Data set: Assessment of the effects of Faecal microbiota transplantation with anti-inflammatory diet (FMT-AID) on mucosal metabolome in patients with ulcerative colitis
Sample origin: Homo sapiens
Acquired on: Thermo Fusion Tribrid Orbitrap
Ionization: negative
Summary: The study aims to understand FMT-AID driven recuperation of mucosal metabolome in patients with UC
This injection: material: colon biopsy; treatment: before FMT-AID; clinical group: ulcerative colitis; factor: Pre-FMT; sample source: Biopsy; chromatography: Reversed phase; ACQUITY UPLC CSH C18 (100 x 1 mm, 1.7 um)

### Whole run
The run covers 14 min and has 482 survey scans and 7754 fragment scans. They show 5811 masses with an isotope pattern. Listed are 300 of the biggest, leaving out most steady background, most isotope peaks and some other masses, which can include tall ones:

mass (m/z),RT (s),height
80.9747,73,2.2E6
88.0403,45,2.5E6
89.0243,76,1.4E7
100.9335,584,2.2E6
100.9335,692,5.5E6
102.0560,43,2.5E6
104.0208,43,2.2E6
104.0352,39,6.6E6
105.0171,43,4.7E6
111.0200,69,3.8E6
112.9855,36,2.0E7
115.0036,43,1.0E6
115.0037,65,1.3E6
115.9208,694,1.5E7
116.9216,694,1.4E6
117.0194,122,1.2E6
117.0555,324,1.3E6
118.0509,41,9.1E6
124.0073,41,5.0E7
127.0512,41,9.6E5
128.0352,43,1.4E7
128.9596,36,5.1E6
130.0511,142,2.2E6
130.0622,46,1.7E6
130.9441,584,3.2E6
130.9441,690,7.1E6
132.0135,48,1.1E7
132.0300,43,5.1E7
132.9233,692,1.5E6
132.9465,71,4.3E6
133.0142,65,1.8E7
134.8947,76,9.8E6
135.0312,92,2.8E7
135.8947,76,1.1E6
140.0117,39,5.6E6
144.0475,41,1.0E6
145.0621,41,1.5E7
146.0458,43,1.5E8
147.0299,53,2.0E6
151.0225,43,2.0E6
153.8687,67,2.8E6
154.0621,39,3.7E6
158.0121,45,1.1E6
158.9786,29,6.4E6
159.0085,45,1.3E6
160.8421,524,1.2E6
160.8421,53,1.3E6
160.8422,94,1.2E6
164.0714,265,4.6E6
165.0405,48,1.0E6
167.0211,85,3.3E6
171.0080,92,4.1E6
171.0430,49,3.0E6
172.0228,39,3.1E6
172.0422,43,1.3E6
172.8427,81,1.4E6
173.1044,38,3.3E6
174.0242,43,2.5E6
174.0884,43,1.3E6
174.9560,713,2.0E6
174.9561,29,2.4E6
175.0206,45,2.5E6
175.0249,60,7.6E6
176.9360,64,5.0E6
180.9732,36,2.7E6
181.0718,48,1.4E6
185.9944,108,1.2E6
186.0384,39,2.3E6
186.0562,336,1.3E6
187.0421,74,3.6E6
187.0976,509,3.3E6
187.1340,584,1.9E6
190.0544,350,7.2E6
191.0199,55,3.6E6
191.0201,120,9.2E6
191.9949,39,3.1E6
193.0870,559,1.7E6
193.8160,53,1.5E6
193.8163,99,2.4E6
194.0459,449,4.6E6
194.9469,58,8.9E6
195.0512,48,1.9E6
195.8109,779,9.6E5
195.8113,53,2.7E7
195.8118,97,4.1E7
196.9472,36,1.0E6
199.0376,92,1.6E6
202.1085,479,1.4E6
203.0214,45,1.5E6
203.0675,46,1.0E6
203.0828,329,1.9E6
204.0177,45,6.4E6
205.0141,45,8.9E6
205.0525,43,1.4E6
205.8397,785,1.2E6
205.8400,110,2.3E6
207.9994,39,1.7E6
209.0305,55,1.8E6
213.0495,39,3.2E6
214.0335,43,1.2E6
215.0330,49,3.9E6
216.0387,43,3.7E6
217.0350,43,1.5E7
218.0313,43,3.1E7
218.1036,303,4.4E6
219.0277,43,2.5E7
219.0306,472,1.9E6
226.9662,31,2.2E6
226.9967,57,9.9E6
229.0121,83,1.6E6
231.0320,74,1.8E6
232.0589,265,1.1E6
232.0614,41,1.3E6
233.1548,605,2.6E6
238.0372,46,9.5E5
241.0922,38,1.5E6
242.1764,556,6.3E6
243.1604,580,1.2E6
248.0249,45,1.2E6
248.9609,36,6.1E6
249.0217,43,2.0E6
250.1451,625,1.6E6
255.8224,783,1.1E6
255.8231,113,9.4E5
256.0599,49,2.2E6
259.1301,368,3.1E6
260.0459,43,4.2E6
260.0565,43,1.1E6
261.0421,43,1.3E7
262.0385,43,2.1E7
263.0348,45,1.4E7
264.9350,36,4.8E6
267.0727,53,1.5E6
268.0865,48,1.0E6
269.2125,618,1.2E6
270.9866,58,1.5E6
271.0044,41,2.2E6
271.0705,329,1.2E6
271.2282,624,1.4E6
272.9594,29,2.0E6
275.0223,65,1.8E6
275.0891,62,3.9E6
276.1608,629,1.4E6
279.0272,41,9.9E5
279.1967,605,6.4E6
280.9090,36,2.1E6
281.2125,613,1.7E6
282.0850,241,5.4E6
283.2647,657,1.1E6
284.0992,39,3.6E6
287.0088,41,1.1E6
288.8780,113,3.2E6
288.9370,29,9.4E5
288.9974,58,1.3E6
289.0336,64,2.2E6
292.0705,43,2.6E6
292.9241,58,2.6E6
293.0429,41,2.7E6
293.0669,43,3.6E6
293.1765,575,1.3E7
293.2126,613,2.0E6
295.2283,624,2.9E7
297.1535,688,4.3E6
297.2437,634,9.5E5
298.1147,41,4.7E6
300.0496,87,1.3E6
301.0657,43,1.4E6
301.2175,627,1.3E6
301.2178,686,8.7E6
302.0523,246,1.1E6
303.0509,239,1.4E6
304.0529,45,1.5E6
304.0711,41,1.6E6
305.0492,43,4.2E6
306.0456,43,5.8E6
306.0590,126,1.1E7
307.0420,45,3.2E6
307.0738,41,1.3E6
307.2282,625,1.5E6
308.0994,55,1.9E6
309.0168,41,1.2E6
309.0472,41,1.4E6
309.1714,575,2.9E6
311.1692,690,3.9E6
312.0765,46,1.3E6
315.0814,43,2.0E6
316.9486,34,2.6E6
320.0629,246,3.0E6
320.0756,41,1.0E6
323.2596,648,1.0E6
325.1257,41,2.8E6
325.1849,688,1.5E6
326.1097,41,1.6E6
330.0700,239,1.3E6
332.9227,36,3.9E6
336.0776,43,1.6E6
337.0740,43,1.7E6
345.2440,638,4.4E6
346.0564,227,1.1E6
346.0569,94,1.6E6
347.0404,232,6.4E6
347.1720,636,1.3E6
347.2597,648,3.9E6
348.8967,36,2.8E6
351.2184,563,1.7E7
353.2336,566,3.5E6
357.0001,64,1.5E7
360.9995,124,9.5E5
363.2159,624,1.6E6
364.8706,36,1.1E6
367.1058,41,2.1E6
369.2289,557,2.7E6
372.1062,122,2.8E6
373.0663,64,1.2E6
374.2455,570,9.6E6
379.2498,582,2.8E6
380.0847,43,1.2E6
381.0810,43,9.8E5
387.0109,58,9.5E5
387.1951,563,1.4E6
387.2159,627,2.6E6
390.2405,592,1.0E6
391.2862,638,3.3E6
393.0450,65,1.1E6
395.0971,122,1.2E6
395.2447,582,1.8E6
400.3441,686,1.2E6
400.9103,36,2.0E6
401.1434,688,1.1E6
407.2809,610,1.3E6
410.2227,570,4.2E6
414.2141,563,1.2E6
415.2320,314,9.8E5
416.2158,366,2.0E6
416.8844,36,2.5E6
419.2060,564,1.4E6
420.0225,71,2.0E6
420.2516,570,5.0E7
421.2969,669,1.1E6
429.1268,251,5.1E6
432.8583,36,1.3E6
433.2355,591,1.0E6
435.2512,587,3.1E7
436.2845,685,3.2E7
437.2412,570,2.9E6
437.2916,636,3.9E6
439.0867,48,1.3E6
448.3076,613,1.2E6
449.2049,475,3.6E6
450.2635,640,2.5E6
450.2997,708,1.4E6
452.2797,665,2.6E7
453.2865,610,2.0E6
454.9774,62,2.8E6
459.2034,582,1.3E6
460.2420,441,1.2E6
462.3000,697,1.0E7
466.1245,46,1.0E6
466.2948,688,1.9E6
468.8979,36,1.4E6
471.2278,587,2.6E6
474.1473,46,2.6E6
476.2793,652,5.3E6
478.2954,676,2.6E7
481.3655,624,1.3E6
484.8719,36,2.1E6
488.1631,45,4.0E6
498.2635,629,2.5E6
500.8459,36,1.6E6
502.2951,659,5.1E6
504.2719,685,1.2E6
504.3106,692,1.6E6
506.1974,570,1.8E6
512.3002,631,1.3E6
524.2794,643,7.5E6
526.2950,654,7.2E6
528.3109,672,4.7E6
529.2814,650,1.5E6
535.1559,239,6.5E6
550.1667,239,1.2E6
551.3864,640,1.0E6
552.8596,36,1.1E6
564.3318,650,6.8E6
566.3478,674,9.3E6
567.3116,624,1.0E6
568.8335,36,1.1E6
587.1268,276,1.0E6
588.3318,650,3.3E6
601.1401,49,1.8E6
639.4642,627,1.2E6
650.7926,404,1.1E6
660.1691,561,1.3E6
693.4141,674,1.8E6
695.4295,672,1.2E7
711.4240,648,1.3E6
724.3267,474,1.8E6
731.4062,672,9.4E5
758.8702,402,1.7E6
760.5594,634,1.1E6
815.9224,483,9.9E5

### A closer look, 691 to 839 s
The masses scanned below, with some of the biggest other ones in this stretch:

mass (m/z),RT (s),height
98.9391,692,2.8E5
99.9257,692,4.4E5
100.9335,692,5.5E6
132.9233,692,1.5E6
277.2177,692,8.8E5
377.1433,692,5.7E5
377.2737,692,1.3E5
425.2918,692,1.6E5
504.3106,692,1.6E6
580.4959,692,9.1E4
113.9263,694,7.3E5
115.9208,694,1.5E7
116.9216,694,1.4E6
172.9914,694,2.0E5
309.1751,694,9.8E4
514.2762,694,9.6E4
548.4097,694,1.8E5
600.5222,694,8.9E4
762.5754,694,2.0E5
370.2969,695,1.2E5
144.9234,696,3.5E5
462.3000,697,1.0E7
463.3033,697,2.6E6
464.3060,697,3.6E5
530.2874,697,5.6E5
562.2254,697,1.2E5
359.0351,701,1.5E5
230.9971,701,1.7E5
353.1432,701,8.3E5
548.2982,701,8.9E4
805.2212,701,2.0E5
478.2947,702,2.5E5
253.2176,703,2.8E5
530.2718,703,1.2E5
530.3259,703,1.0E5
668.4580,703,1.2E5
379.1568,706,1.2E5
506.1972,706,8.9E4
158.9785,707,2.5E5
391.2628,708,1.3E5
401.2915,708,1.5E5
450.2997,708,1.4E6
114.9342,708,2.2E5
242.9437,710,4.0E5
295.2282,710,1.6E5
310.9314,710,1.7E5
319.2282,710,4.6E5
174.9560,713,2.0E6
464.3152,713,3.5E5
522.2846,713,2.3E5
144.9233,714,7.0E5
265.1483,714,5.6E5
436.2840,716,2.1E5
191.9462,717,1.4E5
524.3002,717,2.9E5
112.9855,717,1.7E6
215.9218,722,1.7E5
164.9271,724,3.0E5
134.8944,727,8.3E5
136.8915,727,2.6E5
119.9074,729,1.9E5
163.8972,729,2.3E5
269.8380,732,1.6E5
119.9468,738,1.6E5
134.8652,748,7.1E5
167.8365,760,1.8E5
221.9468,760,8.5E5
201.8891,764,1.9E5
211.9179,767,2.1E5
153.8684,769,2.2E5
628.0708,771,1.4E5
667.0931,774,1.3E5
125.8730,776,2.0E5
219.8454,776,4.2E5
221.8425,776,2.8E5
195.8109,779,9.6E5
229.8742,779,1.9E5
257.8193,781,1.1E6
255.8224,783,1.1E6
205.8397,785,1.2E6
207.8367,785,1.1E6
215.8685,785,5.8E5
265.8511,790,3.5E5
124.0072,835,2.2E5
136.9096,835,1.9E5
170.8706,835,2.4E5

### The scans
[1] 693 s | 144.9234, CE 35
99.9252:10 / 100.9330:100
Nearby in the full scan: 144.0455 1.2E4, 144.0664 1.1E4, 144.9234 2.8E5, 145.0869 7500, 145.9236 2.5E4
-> Reads as inorganic or metal-containing ion. (p = 0.80)

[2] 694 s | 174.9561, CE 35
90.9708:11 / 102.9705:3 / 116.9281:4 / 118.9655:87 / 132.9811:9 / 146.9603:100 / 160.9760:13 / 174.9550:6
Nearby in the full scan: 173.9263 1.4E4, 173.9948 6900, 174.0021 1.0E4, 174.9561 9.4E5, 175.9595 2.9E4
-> Likely calcium adduct ion: CaC3H3O6-. (p = 0.89)

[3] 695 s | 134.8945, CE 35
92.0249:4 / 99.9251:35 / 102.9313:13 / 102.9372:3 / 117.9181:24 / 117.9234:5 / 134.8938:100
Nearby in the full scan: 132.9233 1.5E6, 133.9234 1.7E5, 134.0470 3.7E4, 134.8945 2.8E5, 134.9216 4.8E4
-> Reads as inorganic or metal-containing ion. (p = 0.80)

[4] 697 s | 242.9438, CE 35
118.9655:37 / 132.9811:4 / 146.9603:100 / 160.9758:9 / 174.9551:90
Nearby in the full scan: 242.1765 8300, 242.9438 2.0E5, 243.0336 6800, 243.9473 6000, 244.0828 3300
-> Reads as inorganic or metal-containing ion. A better scan would help confirm this. (p = 0.78)

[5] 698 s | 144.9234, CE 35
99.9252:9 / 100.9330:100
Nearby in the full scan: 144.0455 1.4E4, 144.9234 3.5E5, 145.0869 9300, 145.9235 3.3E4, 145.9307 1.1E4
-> Reads as inorganic or metal-containing ion. (p = 0.80)

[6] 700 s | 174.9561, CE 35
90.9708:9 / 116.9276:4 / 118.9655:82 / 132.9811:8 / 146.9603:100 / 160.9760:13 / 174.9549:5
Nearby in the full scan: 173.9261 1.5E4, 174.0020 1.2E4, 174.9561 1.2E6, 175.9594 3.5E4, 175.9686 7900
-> Likely calcium adduct ion: CaC3H3O6-. (p = 0.89)

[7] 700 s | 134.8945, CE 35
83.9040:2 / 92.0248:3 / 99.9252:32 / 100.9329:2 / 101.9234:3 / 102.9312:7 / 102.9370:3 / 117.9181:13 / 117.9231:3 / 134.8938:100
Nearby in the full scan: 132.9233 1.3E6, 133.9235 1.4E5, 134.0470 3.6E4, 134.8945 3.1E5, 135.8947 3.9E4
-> Reads as inorganic or metal-containing ion. (p = 0.80)

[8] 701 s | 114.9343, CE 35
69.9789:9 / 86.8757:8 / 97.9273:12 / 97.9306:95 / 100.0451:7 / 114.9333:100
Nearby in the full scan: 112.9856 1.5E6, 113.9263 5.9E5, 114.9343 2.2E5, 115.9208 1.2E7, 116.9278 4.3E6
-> Reads as inorganic or metal-containing ion. (p = 0.65)

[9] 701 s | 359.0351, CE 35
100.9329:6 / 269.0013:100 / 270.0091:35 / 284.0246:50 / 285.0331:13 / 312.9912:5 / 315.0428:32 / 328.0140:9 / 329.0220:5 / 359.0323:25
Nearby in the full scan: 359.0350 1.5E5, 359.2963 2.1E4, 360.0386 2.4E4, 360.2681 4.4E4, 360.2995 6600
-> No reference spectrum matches. Candidate ion formulas, none certain: C16H11N2O6S- 0.88. If right, neutral C16H12N2O6S, [M-H]-. Under C16H11N2O6S-: peaks explained: 329.0220 C15H9N2O5S-, 315.0428 C15H11N2O4S-, 285.0331 C14H9N2O3S-. Losses from the precursor: CO2 to 315.0428, C2H2O3 to 285.0331.

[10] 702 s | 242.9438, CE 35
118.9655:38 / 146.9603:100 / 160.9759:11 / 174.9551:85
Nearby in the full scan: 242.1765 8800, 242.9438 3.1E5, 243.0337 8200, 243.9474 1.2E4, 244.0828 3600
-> Reads as inorganic or metal-containing ion. A better scan would help confirm this. (p = 0.78)

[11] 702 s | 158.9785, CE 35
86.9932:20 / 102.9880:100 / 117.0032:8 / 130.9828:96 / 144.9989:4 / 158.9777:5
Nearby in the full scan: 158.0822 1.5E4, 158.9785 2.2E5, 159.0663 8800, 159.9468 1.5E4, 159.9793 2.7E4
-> Likely magnesium adduct ion: MgC3H3O6-. (p = 0.86)

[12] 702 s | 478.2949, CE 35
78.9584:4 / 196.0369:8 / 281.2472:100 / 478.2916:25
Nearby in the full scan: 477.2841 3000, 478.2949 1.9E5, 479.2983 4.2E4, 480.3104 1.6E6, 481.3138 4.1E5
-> Lipid: LPE 18:1 (C23H46NO7P, [M-H]-).
Fragment ions: 196.0369 = C5H11NO5P- | 281.2472 = C18H33O2- (C5H12NO5P lost) | 478.2916 = C23H45NO7P- (precursor)

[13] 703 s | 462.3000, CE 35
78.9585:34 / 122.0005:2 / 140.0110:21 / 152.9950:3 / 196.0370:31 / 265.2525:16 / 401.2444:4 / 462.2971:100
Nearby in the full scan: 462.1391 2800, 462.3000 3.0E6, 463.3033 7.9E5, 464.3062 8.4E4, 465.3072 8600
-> Ion formula C23H45NO6P-; adduct and structure open. (p = 1.00).
Fragment ions: 78.9585 = O3P- | 122.0005 = C2H5NO3P- | 140.0110 = C2H7NO4P- | 152.9950 = C3H6O5P- | 196.0370 = C5H11NO5P- | 265.2525 = C18H33O- (C5H12NO5P lost) | 401.2444 = C21H38O5P- (C2H7NO lost) | 462.2971 = C23H45NO6P- (precursor)

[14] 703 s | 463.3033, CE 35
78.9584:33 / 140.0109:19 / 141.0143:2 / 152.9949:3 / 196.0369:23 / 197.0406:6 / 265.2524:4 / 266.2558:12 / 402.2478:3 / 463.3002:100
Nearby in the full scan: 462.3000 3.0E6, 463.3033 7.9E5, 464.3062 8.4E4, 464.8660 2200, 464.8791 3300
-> Ion formula C23H45NO6P-; adduct and structure open. (p = 0.98) Likely class: Glycerophospholipids. What was isolated is the M+1 isotope of that ion.

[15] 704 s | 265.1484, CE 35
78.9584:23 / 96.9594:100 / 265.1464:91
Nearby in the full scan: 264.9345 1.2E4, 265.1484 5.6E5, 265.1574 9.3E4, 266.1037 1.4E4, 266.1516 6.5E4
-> Likely Dodecyl sulfate, CCCCCCCCCCCCOS(=O)(=O)O or a close isomer (C12H26O4S, [M-H]-). (p = 0.89).
Fragment ions: 96.9594 = HO4S- (C12H24 lost) | 265.1464 = C12H25O4S- (precursor)

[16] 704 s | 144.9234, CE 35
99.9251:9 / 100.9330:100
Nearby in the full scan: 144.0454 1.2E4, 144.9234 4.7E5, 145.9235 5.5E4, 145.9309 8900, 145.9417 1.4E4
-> Reads as inorganic or metal-containing ion. (p = 0.80)

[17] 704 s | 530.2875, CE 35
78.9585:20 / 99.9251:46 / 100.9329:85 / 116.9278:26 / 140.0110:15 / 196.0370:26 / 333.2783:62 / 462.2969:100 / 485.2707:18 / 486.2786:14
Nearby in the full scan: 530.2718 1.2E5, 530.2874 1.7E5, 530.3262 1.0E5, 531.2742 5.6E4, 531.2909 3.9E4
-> Likely the lipid LPE O-18:2 (C23H46NO6P, [M-H+HCOONa]-). This ion alone may not settle the call. (p = 0.88) The spectrum may be mixed.
Fragment ions: 78.9585 = O3P- | 333.2783 = C22H37O2- | 462.2969 = C23H45NO6P- (CHNaO2 lost)

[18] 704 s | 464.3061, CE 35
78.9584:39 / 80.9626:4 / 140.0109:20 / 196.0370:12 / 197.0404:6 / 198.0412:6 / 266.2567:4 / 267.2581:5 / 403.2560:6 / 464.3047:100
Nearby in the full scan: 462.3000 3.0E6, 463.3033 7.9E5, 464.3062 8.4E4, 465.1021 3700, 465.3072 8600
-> Likely the lipid LPE O-18:2 (C23H46NO6P, [M-H]-). What was isolated is the M+2 isotope of that ion. (p = 0.77)

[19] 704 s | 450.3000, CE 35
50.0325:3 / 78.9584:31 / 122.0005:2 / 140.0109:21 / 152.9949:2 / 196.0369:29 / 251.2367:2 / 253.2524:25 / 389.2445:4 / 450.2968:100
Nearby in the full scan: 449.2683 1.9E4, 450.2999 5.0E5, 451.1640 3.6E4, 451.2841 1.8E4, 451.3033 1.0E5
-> Ion formula C22H45NO6P-; adduct and structure open. (p = 1.00). Likely class: Glycerophospholipids.
Fragment ions: 78.9584 = O3P- | 122.0005 = C2H5NO3P- | 140.0109 = C2H7NO4P- | 152.9949 = C3H6O5P- | 196.0369 = C5H11NO5P- | 251.2367 = C17H31O- (C5H14NO5P lost) | 253.2524 = C17H33O- (C5H12NO5P lost) | 389.2445 = C20H38O5P- (C2H7NO lost) | 450.2968 = C22H45NO6P- (precursor)

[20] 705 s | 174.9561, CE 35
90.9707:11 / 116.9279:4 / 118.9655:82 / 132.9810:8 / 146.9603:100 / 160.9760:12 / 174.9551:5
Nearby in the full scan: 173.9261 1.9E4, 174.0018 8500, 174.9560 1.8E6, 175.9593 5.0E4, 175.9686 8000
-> Likely calcium adduct ion: CaC3H3O6-. (p = 0.89)

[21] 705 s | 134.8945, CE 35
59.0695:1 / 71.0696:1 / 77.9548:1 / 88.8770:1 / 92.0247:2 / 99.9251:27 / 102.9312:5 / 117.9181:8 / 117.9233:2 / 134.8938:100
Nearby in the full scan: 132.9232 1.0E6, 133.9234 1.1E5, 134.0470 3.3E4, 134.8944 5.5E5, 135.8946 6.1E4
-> Reads as inorganic or metal-containing ion. (p = 0.80)

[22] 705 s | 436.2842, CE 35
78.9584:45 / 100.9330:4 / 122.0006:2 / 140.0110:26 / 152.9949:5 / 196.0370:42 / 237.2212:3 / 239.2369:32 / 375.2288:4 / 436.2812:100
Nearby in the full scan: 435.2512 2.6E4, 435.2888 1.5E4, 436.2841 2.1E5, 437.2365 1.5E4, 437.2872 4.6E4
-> Ion formula C21H43NO6P-; adduct and structure open. (p = 1.00). Likely class: Glycerophospholipids.
Fragment ions: 78.9584 = O3P- | 122.0006 = C2H5NO3P- | 140.0110 = C2H7NO4P- | 152.9949 = C3H6O5P- | 196.0370 = C5H11NO5P- | 237.2212 = C16H29O- (C5H14NO5P lost) | 239.2369 = C16H31O- (C5H12NO5P lost) | 375.2288 = C19H36O5P- (C2H7NO lost) | 436.2812 = C21H43NO6P- (precursor)

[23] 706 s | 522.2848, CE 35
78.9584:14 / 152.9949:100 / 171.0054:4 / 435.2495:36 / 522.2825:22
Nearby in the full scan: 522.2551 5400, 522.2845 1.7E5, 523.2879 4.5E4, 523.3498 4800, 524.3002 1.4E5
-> [M-H]- of LPS 18:1, C24H46NO9P; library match, given at the level the spectrum supports.
Fragment ions: 78.9584 = O3P- | 152.9949 = C3H6O5P- | 171.0054 = C3H8O6P- | 435.2495 = C21H40O7P- (C3H5NO2 lost) | 522.2825 = C24H45NO9P- (precursor)

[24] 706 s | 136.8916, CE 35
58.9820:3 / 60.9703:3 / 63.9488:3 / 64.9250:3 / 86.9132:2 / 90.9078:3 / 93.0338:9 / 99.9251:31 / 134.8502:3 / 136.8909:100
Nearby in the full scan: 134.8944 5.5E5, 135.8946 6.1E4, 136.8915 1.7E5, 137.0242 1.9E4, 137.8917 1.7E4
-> Reads as inorganic or metal-containing ion. (p = 0.65)

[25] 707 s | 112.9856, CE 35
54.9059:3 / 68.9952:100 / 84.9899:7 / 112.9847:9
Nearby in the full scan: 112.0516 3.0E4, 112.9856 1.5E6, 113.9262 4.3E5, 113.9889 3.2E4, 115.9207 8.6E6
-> Ion formula C2F3O2-; adduct and structure open. (p = 0.96).
Fragment ions: 68.9952 = CF3- (CO2 lost) | 84.9899 = CF3O- (CO lost) | 112.9847 = C2F3O2- (precursor)

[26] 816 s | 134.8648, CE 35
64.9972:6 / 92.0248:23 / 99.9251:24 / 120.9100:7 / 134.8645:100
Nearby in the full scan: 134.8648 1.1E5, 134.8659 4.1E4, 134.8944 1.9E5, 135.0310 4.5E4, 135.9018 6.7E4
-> Reads as inorganic or metal-containing ion. A better scan would help confirm this. (p = 0.78) The spectrum may be mixed.

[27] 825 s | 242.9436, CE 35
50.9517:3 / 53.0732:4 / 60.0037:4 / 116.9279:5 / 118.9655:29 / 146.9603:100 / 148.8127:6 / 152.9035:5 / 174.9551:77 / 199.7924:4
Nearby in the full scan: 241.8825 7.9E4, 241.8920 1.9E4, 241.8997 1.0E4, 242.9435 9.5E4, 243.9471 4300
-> Reads as inorganic or metal-containing ion. A better scan would help confirm this. (p = 0.78)

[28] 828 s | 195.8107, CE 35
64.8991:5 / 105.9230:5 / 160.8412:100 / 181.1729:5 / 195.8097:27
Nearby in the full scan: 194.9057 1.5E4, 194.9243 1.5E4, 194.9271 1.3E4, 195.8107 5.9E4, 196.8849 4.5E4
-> Reads as inorganic or metal-containing ion. (p = 0.65)

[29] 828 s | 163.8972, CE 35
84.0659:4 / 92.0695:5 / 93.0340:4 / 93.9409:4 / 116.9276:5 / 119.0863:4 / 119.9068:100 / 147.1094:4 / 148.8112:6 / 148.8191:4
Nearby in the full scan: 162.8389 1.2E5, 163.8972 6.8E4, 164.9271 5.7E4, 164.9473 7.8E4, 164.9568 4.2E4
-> Reads as inorganic or metal-containing ion. A better scan would help confirm this. (p = 0.78)

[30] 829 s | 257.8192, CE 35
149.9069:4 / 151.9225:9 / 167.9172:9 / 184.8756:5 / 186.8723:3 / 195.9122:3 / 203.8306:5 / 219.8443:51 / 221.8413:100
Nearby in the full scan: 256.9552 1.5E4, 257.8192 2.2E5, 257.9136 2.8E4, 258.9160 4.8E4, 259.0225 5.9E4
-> Reads as inorganic or metal-containing ion. (p = 0.80)

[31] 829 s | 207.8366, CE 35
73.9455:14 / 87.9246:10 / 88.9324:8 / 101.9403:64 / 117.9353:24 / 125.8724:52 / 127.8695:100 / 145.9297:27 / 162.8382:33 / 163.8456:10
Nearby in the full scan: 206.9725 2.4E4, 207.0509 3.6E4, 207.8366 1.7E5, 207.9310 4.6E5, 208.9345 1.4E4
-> Reads as inorganic or metal-containing ion. (p = 0.80) The spectrum may be mixed.

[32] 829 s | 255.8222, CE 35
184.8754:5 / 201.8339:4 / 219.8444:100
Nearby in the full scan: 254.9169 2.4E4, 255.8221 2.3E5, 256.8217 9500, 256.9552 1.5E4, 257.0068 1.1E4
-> Reads as inorganic or metal-containing ion. (p = 0.80)

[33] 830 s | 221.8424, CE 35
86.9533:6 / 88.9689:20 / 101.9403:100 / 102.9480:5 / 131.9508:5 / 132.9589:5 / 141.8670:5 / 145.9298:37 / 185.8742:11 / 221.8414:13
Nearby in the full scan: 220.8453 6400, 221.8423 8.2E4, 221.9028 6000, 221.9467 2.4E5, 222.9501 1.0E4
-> Reads as inorganic or metal-containing ion. (p = 0.80) The spectrum may be mixed.

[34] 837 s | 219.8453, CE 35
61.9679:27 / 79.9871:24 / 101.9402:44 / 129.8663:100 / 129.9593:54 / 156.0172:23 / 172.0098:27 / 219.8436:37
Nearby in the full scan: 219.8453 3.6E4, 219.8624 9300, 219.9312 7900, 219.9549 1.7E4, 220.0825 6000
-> Reads as inorganic or metal-containing ion. (p = 0.65) The spectrum may be mixed.

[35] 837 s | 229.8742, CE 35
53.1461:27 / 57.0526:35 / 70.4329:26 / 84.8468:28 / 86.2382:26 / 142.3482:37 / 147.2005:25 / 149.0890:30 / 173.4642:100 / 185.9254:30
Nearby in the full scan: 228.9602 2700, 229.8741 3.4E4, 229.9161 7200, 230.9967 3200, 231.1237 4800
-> Reads as inorganic or metal-containing ion. A better scan would help confirm this. (p = 0.78)

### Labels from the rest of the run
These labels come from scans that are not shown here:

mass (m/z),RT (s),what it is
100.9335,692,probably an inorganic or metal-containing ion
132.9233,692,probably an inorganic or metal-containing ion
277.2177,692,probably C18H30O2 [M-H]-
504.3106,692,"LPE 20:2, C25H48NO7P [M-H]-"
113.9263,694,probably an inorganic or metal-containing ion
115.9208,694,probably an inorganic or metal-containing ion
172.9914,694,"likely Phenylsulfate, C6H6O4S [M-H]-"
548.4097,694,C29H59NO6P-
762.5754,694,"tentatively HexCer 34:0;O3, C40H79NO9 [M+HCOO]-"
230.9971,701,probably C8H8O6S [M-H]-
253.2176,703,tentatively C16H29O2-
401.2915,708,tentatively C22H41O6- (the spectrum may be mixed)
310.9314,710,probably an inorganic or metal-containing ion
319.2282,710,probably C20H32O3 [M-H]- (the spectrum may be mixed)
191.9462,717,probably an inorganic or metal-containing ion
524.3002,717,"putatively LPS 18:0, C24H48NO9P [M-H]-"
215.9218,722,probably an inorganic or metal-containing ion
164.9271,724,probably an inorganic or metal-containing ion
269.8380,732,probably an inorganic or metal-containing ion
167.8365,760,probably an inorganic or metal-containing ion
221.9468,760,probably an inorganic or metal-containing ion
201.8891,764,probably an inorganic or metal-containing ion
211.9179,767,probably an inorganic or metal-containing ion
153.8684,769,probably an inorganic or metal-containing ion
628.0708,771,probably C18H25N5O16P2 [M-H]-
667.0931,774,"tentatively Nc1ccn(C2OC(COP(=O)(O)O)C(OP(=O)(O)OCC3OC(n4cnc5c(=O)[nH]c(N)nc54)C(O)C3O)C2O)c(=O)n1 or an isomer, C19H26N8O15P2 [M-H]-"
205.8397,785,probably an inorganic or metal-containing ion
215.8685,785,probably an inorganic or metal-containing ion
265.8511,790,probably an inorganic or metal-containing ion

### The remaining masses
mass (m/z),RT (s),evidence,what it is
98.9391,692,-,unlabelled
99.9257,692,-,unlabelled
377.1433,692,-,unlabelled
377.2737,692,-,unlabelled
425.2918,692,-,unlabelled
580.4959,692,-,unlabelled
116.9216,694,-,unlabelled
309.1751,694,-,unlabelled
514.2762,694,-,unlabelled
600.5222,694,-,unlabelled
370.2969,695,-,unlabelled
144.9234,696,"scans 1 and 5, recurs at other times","probably an inorganic or metal-containing ion (perhaps background, or a peak's tail)"
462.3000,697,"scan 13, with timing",probably [M-H]- of the molecule that gives 530.2874 (likely LPE O-18:2)
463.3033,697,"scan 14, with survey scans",probably an isotope peak of 462.3000
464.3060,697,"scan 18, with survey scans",probably an isotope peak of 462.3000
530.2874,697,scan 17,"likely LPE O-18:2, C23H46NO6P [M-H+HCOONa]- (the spectrum may be mixed)"
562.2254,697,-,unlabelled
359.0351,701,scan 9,unlabelled
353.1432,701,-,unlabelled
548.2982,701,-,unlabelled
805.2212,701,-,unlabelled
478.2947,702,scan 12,"LPE 18:1, C23H46NO7P [M-H]-"
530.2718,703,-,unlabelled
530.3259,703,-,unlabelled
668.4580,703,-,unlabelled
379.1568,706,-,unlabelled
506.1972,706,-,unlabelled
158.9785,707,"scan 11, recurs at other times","probably a magnesium adduct ion (perhaps background, or a peak's tail)"
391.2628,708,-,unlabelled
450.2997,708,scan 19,C22H45NO6P-
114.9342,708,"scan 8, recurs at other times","probably an inorganic or metal-containing ion (perhaps background, or a peak's tail)"
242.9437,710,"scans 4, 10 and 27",probably an inorganic or metal-containing ion
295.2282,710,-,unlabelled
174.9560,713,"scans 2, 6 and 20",probably a calcium adduct ion
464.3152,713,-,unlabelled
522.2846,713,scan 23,"putatively LPS 18:1, C24H46NO9P [M-H]-"
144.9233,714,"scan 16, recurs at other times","probably an inorganic or metal-containing ion (perhaps background, or a peak's tail)"
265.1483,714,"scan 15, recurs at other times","likely Dodecyl sulfate or an isomer, C12H26O4S [M-H]-, usually a lab contaminant (perhaps background, or a peak's tail)"
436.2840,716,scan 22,C21H43NO6P-
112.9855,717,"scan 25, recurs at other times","C2F3O2- (perhaps background, or a peak's tail)"
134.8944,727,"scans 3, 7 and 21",probably an inorganic or metal-containing ion
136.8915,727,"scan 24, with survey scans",probably an isotope peak of 134.8944
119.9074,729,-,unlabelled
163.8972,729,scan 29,probably an inorganic or metal-containing ion
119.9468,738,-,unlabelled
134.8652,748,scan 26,probably an inorganic or metal-containing ion
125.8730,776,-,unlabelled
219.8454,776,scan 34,probably an inorganic or metal-containing ion
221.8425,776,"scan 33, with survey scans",probably an isotope peak of 219.8454
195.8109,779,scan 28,probably an inorganic or metal-containing ion
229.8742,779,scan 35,probably an inorganic or metal-containing ion
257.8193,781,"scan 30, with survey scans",probably an isotope peak of 255.8224
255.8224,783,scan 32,probably an inorganic or metal-containing ion
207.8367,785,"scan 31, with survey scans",probably an isotope peak of 205.8397
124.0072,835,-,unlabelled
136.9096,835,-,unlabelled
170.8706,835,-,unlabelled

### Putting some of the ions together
- At 697 s, 2 masses probably come from one molecule, likely LPE O-18:2 (C23H46NO6P): 530.2874 [M-H+HCOONa]- and 462.3000 [M-H]-.